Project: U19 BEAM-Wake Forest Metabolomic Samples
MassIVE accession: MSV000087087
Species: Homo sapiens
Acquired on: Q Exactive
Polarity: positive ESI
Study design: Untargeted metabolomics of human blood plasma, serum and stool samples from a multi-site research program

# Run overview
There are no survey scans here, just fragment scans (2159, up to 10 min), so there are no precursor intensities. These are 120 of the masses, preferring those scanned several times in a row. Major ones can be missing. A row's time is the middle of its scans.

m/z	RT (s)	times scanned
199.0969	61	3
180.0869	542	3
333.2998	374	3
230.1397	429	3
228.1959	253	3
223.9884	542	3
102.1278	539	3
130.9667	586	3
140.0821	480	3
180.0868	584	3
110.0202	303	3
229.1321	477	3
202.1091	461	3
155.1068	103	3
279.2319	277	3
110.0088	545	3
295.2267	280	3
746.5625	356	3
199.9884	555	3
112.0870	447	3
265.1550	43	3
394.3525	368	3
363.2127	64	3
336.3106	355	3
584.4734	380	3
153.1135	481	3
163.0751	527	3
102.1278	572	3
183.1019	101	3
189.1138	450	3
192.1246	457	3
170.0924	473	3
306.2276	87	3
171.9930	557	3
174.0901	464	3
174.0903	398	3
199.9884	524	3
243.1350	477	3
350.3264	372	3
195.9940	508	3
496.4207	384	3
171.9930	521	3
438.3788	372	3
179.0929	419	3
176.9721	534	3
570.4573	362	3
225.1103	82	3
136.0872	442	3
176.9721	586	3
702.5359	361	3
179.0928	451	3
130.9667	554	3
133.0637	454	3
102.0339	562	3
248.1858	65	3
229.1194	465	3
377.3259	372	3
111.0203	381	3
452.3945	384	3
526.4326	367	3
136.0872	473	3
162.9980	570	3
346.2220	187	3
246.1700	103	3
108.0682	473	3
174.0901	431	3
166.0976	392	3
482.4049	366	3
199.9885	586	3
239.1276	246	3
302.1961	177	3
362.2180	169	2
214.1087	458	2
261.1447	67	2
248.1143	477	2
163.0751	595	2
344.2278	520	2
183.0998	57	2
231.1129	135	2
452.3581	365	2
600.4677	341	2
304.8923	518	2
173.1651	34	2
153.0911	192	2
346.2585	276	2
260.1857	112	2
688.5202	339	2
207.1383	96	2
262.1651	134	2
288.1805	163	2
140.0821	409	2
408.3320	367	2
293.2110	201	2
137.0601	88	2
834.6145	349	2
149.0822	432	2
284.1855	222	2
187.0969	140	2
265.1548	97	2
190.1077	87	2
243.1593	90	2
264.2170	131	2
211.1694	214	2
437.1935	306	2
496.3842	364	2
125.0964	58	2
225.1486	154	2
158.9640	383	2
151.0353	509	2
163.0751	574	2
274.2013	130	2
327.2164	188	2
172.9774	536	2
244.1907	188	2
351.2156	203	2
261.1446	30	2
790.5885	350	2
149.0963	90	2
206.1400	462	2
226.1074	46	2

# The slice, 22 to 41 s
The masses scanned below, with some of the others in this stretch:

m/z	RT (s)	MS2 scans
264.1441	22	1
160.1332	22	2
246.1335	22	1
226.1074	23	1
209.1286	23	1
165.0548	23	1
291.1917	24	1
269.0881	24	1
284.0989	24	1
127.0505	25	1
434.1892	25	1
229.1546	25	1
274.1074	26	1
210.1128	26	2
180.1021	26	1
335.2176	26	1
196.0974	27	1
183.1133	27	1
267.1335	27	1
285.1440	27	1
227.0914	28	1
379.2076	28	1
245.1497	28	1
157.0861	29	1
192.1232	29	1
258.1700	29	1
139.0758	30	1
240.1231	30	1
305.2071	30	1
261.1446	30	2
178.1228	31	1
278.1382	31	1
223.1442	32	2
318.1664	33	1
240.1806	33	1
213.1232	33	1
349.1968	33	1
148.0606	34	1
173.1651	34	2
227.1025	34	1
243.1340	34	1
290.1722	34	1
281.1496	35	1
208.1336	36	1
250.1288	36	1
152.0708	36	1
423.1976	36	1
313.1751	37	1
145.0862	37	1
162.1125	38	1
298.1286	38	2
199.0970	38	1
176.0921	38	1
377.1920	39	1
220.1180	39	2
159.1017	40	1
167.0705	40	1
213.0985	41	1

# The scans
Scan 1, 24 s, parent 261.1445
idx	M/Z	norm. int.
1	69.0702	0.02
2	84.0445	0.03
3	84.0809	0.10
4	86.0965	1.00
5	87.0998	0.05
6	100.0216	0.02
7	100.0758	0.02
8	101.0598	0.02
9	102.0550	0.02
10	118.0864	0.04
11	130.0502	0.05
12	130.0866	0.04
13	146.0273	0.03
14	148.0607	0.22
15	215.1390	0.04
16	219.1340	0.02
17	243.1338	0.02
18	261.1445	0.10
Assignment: [M+H]+, C11H20N2O5, CC(C)CC(N)C(=O)NC(CCC(=O)O)C(=O)O, Leu-Glu [level 2] Stereochemistry is not determined.
Fragment ions:
  69.0702 C5H9+
  84.0445 C4H6NO+
  84.0809 C5H10N+
  86.0965 C5H12N+
  100.0758 C5H10NO+
  102.0550 C4H8NO2+
  118.0864 C5H12NO2+
  130.0502 C5H8NO3+
  130.0866 C6H12NO2+
  148.0607 C5H10NO4+
  215.1390 C10H19N2O3+
  243.1338 C11H19N2O4+
  261.1445 C11H21N2O5+ precursor

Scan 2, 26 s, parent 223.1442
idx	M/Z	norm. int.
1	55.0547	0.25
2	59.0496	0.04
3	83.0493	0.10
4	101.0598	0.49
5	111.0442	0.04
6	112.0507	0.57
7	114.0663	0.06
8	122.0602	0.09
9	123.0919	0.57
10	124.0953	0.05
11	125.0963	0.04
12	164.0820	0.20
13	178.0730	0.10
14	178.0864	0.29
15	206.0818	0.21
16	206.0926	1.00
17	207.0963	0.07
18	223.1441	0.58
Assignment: Composition C12H19N2O2+; not identified further.

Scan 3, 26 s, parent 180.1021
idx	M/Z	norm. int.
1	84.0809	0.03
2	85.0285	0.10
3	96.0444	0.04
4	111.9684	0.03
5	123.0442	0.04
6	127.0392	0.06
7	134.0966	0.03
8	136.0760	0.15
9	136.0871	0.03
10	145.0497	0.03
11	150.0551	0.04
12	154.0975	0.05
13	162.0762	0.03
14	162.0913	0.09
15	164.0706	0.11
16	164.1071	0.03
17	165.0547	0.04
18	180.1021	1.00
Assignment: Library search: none. Ranked ion formulas (unconfirmed): C10H14NO2+, score 0.90. The first would be C10H13NO2 as [M+H]+. If C10H14NO2+: peaks explained: 164.0706 C9H10NO2+, 162.0913 C10H12NO+, 150.0551 C8H8NO2+, 136.0760 C8H10NO+, 134.0966 C9H12N+, 123.0442 C7H7O2+, 96.0444 C5H6NO+, 85.0285 C4H5O2+, 84.0809 C5H10N+. Neutral losses: H2O to 162.0913, CH2O2 to 134.0966.

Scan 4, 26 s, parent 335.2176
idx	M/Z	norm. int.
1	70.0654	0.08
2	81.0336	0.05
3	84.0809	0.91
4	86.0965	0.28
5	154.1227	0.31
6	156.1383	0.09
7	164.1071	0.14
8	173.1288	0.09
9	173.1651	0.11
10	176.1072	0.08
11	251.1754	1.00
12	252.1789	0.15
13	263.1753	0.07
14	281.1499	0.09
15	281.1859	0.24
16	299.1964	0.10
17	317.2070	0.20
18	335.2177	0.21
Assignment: Ion C15H31N2O6+, likely [M+H]+ of C15H30N2O6; structure open.
Ranked candidates for C15H30N2O6 [M+H]+:
  CCCC(=O)NCCCCCNCC(=O)C(O)C(O)C(O)CO (in silico) 0.11
  none of these 0.89
Fragment ions:
  70.0654 C4H8N+
  81.0336 C5H5O+
  84.0809 C5H10N+
  86.0965 C5H12N+
  154.1227 C9H16NO+
  156.1383 C9H18NO+
  164.1071 C10H14NO+
  173.1288 C8H17N2O2+
  173.1651 C9H21N2O+
  176.1072 C11H14NO+
  251.1754 C14H23N2O2+
  263.1753 C15H23N2O2+
  281.1859 C15H25N2O3+
  299.1964 C15H27N2O4+
  317.2070 C15H29N2O5+
  335.2177 C15H31N2O6+ precursor

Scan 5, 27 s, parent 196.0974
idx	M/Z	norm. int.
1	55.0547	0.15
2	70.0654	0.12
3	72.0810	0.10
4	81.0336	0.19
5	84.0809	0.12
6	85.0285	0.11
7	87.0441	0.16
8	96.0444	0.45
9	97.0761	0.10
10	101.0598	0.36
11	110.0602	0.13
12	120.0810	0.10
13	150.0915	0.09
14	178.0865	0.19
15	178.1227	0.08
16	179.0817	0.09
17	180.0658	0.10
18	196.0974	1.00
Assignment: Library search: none. Ranked ion formulas (unconfirmed): C10H14NO3+, score 0.84. The first would be C10H13NO3 as [M+H]+. If C10H14NO3+: assigned product ions: 180.0658 C9H10NO3+, 178.0865 C10H12NO2+, 150.0915 C9H12NO+, 120.0810 C8H10N+, 110.0602 C6H8NO+, 101.0598 C5H9O2+, 96.0444 C5H6NO+, 87.0441 C4H7O2+, 85.0285 C4H5O2+, 84.0809 C5H10N+, 81.0336 C5H5O+, 72.0810 C4H10N+, 70.0654 C4H8N+, 55.0547 C4H7+. Neutral losses: H2O to 178.0865, CH2O2 to 150.0915.

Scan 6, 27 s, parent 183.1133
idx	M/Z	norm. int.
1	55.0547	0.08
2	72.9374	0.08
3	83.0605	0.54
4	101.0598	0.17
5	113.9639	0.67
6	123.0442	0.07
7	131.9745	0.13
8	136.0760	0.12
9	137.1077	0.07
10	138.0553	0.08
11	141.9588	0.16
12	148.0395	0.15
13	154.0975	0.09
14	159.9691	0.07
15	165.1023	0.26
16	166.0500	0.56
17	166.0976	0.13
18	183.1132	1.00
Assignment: Composition C9H15N2O2+; not identified further. This scan alone may not settle the call.

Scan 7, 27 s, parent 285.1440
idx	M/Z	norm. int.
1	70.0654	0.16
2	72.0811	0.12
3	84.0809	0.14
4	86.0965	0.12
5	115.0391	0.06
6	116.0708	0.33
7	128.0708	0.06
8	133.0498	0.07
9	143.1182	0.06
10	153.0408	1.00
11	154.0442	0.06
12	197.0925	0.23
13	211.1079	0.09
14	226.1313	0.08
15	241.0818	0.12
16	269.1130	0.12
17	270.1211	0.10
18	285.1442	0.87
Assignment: Best ion formula, uncertain: C13H21N2O5+. This scan alone may not settle the call.
Fragment ions:
  70.0654 C4H8N+
  72.0811 C4H10N+
  84.0809 C5H10N+
  86.0965 C5H12N+
  115.0391 C5H7O3+
  116.0708 C5H10NO2+
  128.0708 C6H10NO2+
  133.0498 C5H9O4+
  143.1182 C7H15N2O+
  197.0925 C9H13N2O3+
  211.1079 C10H15N2O3+
  241.0818 C10H13N2O5+
  269.1130 C12H17N2O5+
  270.1211 C12H18N2O5+•
  285.1442 C13H21N2O5+ precursor

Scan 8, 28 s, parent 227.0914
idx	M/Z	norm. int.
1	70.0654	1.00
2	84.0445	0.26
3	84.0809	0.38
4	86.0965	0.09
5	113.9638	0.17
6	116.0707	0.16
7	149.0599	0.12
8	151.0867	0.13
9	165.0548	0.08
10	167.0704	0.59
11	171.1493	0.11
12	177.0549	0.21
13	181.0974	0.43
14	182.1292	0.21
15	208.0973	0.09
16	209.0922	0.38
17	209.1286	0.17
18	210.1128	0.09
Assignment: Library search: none. No confident formula. Neutral losses: C2H4O2 to 167.0704. Small ions: 151.0867 C8H11N2O+, 116.0707 C5H10NO2+, 84.0809 C5H10N+, 84.0445 C4H6NO+, 70.0654 C4H8N+.

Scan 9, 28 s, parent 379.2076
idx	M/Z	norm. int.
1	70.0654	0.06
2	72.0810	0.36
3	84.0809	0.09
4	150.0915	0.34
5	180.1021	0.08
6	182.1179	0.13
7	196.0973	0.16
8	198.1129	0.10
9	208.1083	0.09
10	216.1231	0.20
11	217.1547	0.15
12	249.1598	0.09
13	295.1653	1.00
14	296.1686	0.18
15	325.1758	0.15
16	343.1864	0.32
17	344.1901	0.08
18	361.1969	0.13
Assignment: Ion C16H31N2O8+, likely [M+H]+ of C16H30N2O8; structure open. Class: Carboxylic acids and derivatives.
Ranked candidates for C16H30N2O8 [M+H]+:
  CC(C)C(NC(=O)C(NCC(=O)C(O)C(O)C(O)CO)C(C)C)C(=O)O (in silico) 0.12
  CC(C)C(NC(=O)C(NCC1(O)OC(CO)C(O)C1O)C(C)C)C(=O)O (in silico) 0.04
  none of these 0.84
Fragment ions:
  70.0654 C4H8N+
  72.0810 C4H10N+
  84.0809 C5H10N+
  150.0915 C9H12NO+
  180.1021 C10H14NO2+
  182.1179 C10H16NO2+
  196.0973 C10H14NO3+
  198.1129 C10H16NO3+
  216.1231 C10H18NO4+
  217.1547 C10H21N2O3+
  249.1598 C14H21N2O2+
  295.1653 C15H23N2O4+
  325.1758 C16H25N2O5+
  343.1864 C16H27N2O6+
  361.1969 C16H29N2O7+

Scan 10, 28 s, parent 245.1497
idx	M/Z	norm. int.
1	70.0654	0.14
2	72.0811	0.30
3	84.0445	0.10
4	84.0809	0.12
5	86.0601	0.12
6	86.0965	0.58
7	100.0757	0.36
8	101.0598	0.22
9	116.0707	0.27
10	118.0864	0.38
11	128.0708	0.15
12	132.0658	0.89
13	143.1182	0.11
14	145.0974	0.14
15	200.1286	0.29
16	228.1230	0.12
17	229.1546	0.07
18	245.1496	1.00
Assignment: Ion C11H21N2O4+, likely [M+H]+ of C11H20N2O4; structure open.
Ranked candidates for C11H20N2O4 [M+H]+:
  CC(C)CC(N)C(=O)N1CC(O)CC1C(=O)O 0.14
  isoleucyl-hydroxyproline, CCC(C)C(N)C(=O)N1CC(O)CC1C(=O)O 0.04
  none of these 0.82
Fragment ions:
  70.0654 C4H8N+
  72.0811 C4H10N+
  84.0445 C4H6NO+
  84.0809 C5H10N+
  86.0601 C4H8NO+
  86.0965 C5H12N+
  100.0757 C5H10NO+
  101.0598 C5H9O2+
  116.0707 C5H10NO2+
  118.0864 C5H12NO2+
  128.0708 C6H10NO2+
  132.0658 C5H10NO3+
  143.1182 C7H15N2O+
  145.0974 C6H13N2O2+
  200.1286 C10H18NO3+
  228.1230 C11H18NO4+
  245.1496 C11H21N2O4+ precursor

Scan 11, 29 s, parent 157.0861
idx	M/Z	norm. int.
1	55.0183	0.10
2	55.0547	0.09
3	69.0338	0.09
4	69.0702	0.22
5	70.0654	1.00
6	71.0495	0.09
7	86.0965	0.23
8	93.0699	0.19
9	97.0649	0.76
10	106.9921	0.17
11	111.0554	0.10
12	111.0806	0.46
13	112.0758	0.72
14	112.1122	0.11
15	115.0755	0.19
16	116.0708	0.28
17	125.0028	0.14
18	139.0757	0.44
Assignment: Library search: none. No confident formula. Neutral losses: H2O to 139.0757, C2H2O to 115.0755, CH2O2 to 111.0806, C2H4O2 to 97.0649. Small ions: 139.0757 C8H11O2+, 116.0708 C5H10NO2+, 115.0755 C6H11O2+, 112.0758 C6H10NO+, 111.0806 C7H11O+, 111.0554 C5H7N2O+, 97.0649 C6H9O+, 93.0699 C7H9+, 71.0495 C4H7O+, 69.0702 C5H9+, 69.0338 C4H5O+, 55.0547 C4H7+, 55.0183 C3H3O+.

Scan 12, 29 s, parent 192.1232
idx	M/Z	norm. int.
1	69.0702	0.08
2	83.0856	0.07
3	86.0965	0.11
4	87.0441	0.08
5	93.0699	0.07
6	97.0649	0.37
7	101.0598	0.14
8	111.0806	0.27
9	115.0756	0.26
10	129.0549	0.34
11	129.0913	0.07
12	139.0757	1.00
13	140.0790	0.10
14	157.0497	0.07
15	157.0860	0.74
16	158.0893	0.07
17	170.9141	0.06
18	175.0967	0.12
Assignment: Composition C8H18NO4+; not identified further.
Fragment ions:
  69.0702 C5H9+
  83.0856 C6H11+
  87.0441 C4H7O2+
  93.0699 C7H9+
  97.0649 C6H9O+
  101.0598 C5H9O2+
  111.0806 C7H11O+
  115.0756 C6H11O2+
  129.0549 C6H9O3+
  129.0913 C7H13O2+
  139.0757 C8H11O2+
  157.0860 C8H13O3+
  175.0967 C8H15O4+

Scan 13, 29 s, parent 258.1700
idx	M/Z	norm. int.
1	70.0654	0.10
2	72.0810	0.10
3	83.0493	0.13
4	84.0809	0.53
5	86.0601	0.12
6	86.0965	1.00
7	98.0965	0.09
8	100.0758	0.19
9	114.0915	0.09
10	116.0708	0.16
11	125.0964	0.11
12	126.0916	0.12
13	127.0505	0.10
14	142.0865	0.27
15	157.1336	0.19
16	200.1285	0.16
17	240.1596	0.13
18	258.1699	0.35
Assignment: Ion C13H24NO4+, likely [M+H]+ of C13H23NO4; structure open.
Ranked candidates for C13H23NO4 [M+H]+:
  CCCCCC(O)CC(=O)N1CCCC1C(=O)O (in silico) 0.13
  CCCCCCC(O)C(=O)N1CCCC1C(=O)O (in silico) 0.03
  none of these 0.84
Fragment ions:
  70.0654 C4H8N+
  72.0810 C4H10N+
  83.0493 C5H7O+
  84.0809 C5H10N+
  86.0601 C4H8NO+
  86.0965 C5H12N+
  98.0965 C6H12N+
  100.0758 C5H10NO+
  114.0915 C6H12NO+
  116.0708 C5H10NO2+
  125.0964 C8H13O+
  126.0916 C7H12NO+
  142.0865 C7H12NO2+
  200.1285 C10H18NO3+
  240.1596 C13H22NO3+
  258.1699 C13H24NO4+ precursor

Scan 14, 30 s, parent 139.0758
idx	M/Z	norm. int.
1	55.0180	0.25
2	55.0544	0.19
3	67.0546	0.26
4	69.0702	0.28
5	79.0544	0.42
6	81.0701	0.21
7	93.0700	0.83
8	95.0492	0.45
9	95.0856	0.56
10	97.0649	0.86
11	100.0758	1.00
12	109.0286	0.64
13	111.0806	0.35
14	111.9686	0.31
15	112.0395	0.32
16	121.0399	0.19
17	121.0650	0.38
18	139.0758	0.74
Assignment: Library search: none. No confident formula. Neutral losses: C2H2O to 97.0649, CO2 to 95.0856, CH2O2 to 93.0700, C2H4O2 to 79.0544. Small ions: 121.0650 C8H9O+, 111.0806 C7H11O+, 109.0286 C6H5O2+, 97.0649 C6H9O+, 95.0856 C7H11+, 95.0492 C6H7O+, 93.0700 C7H9+, 81.0701 C6H9+, 79.0544 C6H7+, 69.0702 C5H9+, 67.0546 C5H7+, 55.0544 C4H7+, 55.0180 C3H3O+.

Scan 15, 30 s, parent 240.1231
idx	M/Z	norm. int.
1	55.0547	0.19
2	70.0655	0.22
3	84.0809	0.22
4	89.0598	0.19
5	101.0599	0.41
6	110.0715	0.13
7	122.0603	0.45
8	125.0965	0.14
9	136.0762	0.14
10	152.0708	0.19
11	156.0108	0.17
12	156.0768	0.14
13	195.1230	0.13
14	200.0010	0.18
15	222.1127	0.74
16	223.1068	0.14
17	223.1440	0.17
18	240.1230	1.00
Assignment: Composition C12H18NO4+; not identified further.
Fragment ions:
  55.0547 C4H7+
  70.0655 C4H8N+
  84.0809 C5H10N+
  89.0598 C4H9O2+
  101.0599 C5H9O2+
  122.0603 C7H8NO+
  125.0965 C8H13O+
  136.0762 C8H10NO+
  152.0708 C8H10NO2+
  222.1127 C12H16NO3+
  240.1230 C12H18NO4+ precursor

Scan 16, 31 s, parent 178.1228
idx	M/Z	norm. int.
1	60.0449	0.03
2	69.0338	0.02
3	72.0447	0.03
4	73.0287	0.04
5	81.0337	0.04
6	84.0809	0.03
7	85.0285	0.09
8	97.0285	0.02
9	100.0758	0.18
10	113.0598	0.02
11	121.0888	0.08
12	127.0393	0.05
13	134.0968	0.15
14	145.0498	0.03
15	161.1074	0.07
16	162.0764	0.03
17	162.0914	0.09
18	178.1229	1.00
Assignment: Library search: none. No confident formula. Neutral losses: C6H6 to 100.0758. Small ions: 134.0968 C9H12N+, 100.0758 C5H10NO+, 84.0809 C5H10N+, 81.0337 C5H5O+, 72.0447 C3H6NO+, 69.0338 C4H5O+, 60.0449 C2H6NO+.

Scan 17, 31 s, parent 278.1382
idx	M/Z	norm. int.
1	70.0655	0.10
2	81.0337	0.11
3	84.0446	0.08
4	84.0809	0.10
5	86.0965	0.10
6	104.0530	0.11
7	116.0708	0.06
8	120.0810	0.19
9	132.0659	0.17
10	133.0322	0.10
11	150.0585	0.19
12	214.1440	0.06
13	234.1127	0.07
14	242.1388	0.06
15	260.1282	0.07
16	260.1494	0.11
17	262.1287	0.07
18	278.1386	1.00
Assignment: Best ion formula, uncertain: C15H20NO4+. This scan alone may not settle the call.
Fragment ions:
  70.0655 C4H8N+
  81.0337 C5H5O+
  84.0446 C4H6NO+
  84.0809 C5H10N+
  86.0965 C5H12N+
  116.0708 C5H10NO2+
  120.0810 C8H10N+
  132.0659 C5H10NO3+
  234.1127 C13H16NO3+
  260.1282 C15H18NO3+
  278.1386 C15H20NO4+ precursor

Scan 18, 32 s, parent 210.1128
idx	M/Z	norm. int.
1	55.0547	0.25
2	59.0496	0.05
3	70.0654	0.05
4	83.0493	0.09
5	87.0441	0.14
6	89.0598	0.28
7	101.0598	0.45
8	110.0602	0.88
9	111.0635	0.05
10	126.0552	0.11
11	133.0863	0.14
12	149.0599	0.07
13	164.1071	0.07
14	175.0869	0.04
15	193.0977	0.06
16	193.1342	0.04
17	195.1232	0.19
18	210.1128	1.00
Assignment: Composition C11H16NO3+; not identified further.
Fragment ions:
  55.0547 C4H7+
  59.0496 C3H7O+
  70.0654 C4H8N+
  83.0493 C5H7O+
  87.0441 C4H7O2+
  101.0598 C5H9O2+
  110.0602 C6H8NO+
  126.0552 C6H8NO2+
  149.0599 C9H9O2+
  164.1071 C10H14NO+
  210.1128 C11H16NO3+ precursor

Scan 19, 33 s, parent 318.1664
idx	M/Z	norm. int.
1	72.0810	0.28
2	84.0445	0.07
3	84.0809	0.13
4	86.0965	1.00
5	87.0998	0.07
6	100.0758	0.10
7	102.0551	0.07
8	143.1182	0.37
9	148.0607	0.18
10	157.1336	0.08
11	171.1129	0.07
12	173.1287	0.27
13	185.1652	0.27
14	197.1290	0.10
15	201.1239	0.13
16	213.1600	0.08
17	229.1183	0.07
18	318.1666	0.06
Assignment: Ion C13H24N3O6+, likely [M+H]+ of C13H23N3O6; structure open.
Fragment ions:
  72.0810 C4H10N+
  84.0445 C4H6NO+
  84.0809 C5H10N+
  86.0965 C5H12N+
  100.0758 C5H10NO+
  102.0551 C4H8NO2+
  143.1182 C7H15N2O+
  148.0607 C5H10NO4+
  157.1336 C8H17N2O+
  171.1129 C8H15N2O2+
  173.1287 C8H17N2O2+
  185.1652 C10H21N2O+
  197.1290 C10H17N2O2+
  201.1239 C9H17N2O3+
  213.1600 C11H21N2O2+
  229.1183 C10H17N2O4+
  318.1666 C13H24N3O6+ precursor

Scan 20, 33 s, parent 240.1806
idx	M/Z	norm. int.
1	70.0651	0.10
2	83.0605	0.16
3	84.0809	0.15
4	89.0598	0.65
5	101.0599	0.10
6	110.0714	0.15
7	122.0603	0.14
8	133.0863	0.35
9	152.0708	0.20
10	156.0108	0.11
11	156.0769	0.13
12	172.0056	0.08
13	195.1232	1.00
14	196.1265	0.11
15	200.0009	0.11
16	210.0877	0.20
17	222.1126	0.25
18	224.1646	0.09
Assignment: Composition C10H26NO5+; not identified further. This scan alone may not settle the call.

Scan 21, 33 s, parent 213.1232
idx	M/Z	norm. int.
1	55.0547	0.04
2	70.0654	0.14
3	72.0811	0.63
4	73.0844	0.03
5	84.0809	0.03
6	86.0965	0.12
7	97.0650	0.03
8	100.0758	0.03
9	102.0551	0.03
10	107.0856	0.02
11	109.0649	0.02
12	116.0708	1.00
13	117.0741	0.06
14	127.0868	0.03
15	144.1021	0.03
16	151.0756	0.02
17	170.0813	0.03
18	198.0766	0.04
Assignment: Composition C10H17N2O3+; not identified further. This scan alone may not settle the call.
Fragment ions:
  55.0547 C4H7+
  70.0654 C4H8N+
  72.0811 C4H10N+
  86.0965 C5H12N+
  116.0708 C5H10NO2+

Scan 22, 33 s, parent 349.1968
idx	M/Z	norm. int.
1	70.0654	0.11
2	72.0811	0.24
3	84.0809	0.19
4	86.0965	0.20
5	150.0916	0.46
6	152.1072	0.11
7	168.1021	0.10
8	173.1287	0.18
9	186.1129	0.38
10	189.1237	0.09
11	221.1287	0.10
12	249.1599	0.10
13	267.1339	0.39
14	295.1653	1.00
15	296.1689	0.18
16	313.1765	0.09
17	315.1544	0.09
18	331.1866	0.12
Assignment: Ion C15H29N2O7+, likely [M+H]+ of C15H28N2O7; structure open. Class: Carboxylic acids and derivatives.
Fragment ions:
  70.0654 C4H8N+
  72.0811 C4H10N+
  84.0809 C5H10N+
  86.0965 C5H12N+
  150.0916 C9H12NO+
  152.1072 C9H14NO+
  168.1021 C9H14NO2+
  173.1287 C8H17N2O2+
  186.1129 C9H16NO3+
  189.1237 C8H17N2O3+
  221.1287 C12H17N2O2+
  249.1599 C14H21N2O2+
  267.1339 C13H19N2O4+
  295.1653 C15H23N2O4+
  313.1765 C15H25N2O5+
  315.1544 C14H23N2O6+
  331.1866 C15H27N2O6+

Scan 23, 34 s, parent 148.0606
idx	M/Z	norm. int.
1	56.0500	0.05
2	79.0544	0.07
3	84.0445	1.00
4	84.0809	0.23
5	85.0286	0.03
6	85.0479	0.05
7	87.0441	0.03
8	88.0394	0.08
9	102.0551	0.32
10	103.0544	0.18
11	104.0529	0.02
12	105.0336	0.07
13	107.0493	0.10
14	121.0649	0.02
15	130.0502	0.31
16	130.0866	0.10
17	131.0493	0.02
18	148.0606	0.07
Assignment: [M+H]+ of C5H9NO4: glutamic acid, NC(CCC(=O)O)C(=O)O. Class: Carboxylic acids and derivatives.
Ranked candidates for C5H9NO4 [M+H]+:
  glutamic acid, NC(CCC(=O)O)C(=O)O 0.97
  none of these 0.03
Fragment ions:
  56.0500 C3H6N+
  84.0445 C4H6NO+
  88.0394 C3H6NO2+
  102.0551 C4H8NO2+
  130.0502 C5H8NO3+
  148.0606 C5H10NO4+ precursor

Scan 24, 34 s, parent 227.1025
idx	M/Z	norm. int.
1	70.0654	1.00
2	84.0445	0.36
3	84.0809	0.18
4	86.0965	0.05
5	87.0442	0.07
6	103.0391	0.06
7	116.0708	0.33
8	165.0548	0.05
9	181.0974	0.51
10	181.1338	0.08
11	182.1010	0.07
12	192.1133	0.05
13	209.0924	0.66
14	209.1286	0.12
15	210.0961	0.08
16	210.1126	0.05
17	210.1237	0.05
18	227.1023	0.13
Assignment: Likely Cyclo(Pro-Glu), O=C(O)CCC1NC(=O)C2CCCN2C1=O or a close isomer (C10H14N2O4, [M+H]+).
Fragment ions:
  70.0654 C4H8N+
  84.0445 C4H6NO+
  84.0809 C5H10N+
  86.0965 C5H12N+
  87.0442 C4H7O2+
  103.0391 C4H7O3+
  116.0708 C5H10NO2+
  165.0548 C9H9O3+
  181.0974 C9H13N2O2+
  209.0924 C10H13N2O3+
  227.1023 C10H15N2O4+ precursor

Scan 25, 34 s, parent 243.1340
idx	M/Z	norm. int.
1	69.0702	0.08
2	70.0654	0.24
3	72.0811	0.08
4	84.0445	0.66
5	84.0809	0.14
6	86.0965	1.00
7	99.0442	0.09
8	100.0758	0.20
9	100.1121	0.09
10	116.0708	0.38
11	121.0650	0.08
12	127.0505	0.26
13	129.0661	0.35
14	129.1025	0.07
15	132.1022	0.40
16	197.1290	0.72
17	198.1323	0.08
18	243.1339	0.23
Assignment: Level 3: related to the [M+H]+ ion of Pyroglutamylvaline, CC(C)C(NC(=O)C1CCC(=O)N1)C(=O)O, with +CH2 (+14.0157 Da). Likely C11H18N2O4, observed as [M+H]+. The formula is firmer than the structure.
Fragment ions:
  69.0702 C5H9+
  70.0654 C4H8N+
  72.0811 C4H10N+
  84.0445 C4H6NO+
  84.0809 C5H10N+
  86.0965 C5H12N+
  100.0758 C5H10NO+
  100.1121 C6H14N+
  116.0708 C5H10NO2+
  129.0661 C5H9N2O2+
  132.1022 C6H14NO2+
  197.1290 C10H17N2O2+
  243.1339 C11H19N2O4+ precursor

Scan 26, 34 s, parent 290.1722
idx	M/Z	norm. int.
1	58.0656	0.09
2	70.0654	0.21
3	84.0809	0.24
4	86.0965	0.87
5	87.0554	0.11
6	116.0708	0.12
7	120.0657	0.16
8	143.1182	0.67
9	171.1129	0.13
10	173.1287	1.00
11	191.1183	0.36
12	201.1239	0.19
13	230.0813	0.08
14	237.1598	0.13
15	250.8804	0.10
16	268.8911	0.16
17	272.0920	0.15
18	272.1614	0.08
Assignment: Ion C12H24N3O5+, likely [M+H]+ of C12H23N3O5; structure open.
Fragment ions:
  58.0656 C3H8N+
  70.0654 C4H8N+
  84.0809 C5H10N+
  86.0965 C5H12N+
  87.0554 C3H7N2O+
  116.0708 C5H10NO2+
  120.0657 C4H10NO3+
  143.1182 C7H15N2O+
  171.1129 C8H15N2O2+
  173.1287 C8H17N2O2+
  191.1183 C11H15N2O+
  201.1239 C9H17N2O3+
  272.1614 C12H22N3O4+

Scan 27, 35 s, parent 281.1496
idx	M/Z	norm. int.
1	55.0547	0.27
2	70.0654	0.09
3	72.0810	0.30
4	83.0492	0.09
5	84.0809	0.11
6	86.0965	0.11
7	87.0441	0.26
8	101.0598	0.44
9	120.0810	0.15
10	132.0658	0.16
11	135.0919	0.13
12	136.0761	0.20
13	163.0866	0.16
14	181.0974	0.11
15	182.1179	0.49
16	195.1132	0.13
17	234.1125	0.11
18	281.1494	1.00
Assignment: [M+H]+ of C14H20N2O4; a weak lead is Val-Tyr, CC(C)C(N)C(=O)NC(Cc1ccc(O)cc1)C(=O)O or something close to it. Class: Carboxylic acids and derivatives.
Ranked candidates for C14H20N2O4 [M+H]+:
  Val-Tyr, CC(C)C(N)C(=O)NC(Cc1ccc(O)cc1)C(=O)O 0.10
  none of these 0.90
Fragment ions:
  55.0547 C4H7+
  70.0654 C4H8N+
  72.0810 C4H10N+
  83.0492 C5H7O+
  84.0809 C5H10N+
  86.0965 C5H12N+
  87.0441 C4H7O2+
  101.0598 C5H9O2+
  120.0810 C8H10N+
  132.0658 C5H10NO3+
  135.0919 C8H11N2+
  136.0761 C8H10NO+
  163.0866 C9H11N2O+
  181.0974 C9H13N2O2+
  182.1179 C10H16NO2+
  195.1132 C10H15N2O2+
  234.1125 C13H16NO3+
  281.1494 C14H21N2O4+ precursor

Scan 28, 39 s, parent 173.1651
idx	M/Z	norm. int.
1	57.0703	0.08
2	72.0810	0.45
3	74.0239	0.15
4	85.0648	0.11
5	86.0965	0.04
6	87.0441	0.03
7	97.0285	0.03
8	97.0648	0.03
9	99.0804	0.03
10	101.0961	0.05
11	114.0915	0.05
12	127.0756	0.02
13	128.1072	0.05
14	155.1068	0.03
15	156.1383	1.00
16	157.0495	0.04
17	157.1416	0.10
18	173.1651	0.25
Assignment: Ion C9H21N2O+, likely [M+H]+ of C9H20N2O; structure open.
Fragment ions:
  57.0703 C4H9+
  72.0810 C4H10N+
  85.0648 C5H9O+
  86.0965 C5H12N+
  101.0961 C6H13O+
  114.0915 C6H12NO+
  128.1072 C7H14NO+
  156.1383 C9H18NO+
  173.1651 C9H21N2O+ precursor

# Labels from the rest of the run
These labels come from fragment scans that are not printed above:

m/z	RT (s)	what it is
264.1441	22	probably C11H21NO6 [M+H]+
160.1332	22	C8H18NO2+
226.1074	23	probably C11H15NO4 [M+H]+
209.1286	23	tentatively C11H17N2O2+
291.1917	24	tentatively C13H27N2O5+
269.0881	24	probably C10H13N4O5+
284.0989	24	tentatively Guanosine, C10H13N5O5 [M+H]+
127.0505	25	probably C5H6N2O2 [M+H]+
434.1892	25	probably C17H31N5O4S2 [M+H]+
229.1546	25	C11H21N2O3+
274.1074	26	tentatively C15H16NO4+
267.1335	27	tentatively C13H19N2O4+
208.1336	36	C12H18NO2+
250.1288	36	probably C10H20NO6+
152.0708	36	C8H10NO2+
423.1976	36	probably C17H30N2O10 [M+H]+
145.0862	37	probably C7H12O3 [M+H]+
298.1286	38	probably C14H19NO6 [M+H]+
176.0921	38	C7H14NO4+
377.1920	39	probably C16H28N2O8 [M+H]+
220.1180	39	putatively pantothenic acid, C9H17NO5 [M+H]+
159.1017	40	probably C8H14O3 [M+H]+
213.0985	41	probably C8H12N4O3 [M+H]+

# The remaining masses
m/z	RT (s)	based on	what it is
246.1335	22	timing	probably [M+H-H2O]+ of the molecule that gives 264.1441 (C11H21NO6)
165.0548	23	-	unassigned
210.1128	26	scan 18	C11H16NO3+
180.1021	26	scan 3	unassigned
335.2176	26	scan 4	probably C15H30N2O6 [M+H]+
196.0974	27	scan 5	unassigned
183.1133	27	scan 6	probably C9H15N2O2+
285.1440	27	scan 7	tentatively C13H21N2O5+
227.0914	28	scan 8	unassigned
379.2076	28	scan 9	probably C16H30N2O8 [M+H]+
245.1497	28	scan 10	probably C11H20N2O4 [M+H]+
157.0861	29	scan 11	unassigned
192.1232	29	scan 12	C8H18NO4+
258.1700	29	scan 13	probably C13H23NO4 [M+H]+
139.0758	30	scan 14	unassigned
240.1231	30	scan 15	C12H18NO4+
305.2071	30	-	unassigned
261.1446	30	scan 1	putatively Leu-Glu or an isomer, C11H20N2O5 [M+H]+
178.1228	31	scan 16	unassigned
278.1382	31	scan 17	tentatively C15H20NO4+
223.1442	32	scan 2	probably C12H19N2O2+
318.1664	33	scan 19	probably C13H23N3O6 [M+H]+
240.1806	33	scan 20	probably C10H26NO5+
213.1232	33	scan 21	probably C10H17N2O3+
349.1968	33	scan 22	probably C15H28N2O7 [M+H]+
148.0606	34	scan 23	glutamic acid, C5H9NO4 [M+H]+
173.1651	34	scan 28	probably C9H20N2O [M+H]+
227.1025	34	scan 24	likely Cyclo(Pro-Glu) or an isomer, C10H14N2O4 [M+H]+
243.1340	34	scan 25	probably C11H18N2O4 [M+H]+
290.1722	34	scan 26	probably C12H23N3O5 [M+H]+
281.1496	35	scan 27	tentatively Val-Tyr or an isomer, C14H20N2O4 [M+H]+
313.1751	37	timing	probably [M+H-2H2O]+ of the molecule that gives 349.1968 (C15H28N2O7)
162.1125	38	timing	probably [M+NH4]+ of the molecule that gives 145.0862 (C7H12O3)
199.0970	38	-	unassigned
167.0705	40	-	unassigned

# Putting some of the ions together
- At 22 s, 2 masses probably come from one molecule, C11H21NO6: 264.1441 [M+H]+ and 246.1335 [M+H-H2O]+.
- At 33 s, 2 masses probably come from one molecule, C15H28N2O7: 349.1968 [M+H]+ and 313.1751 [M+H-2H2O]+.
- At 37 s, 2 masses probably come from one molecule, C7H12O3: 145.0862 [M+H]+ and 162.1125 [M+NH4]+.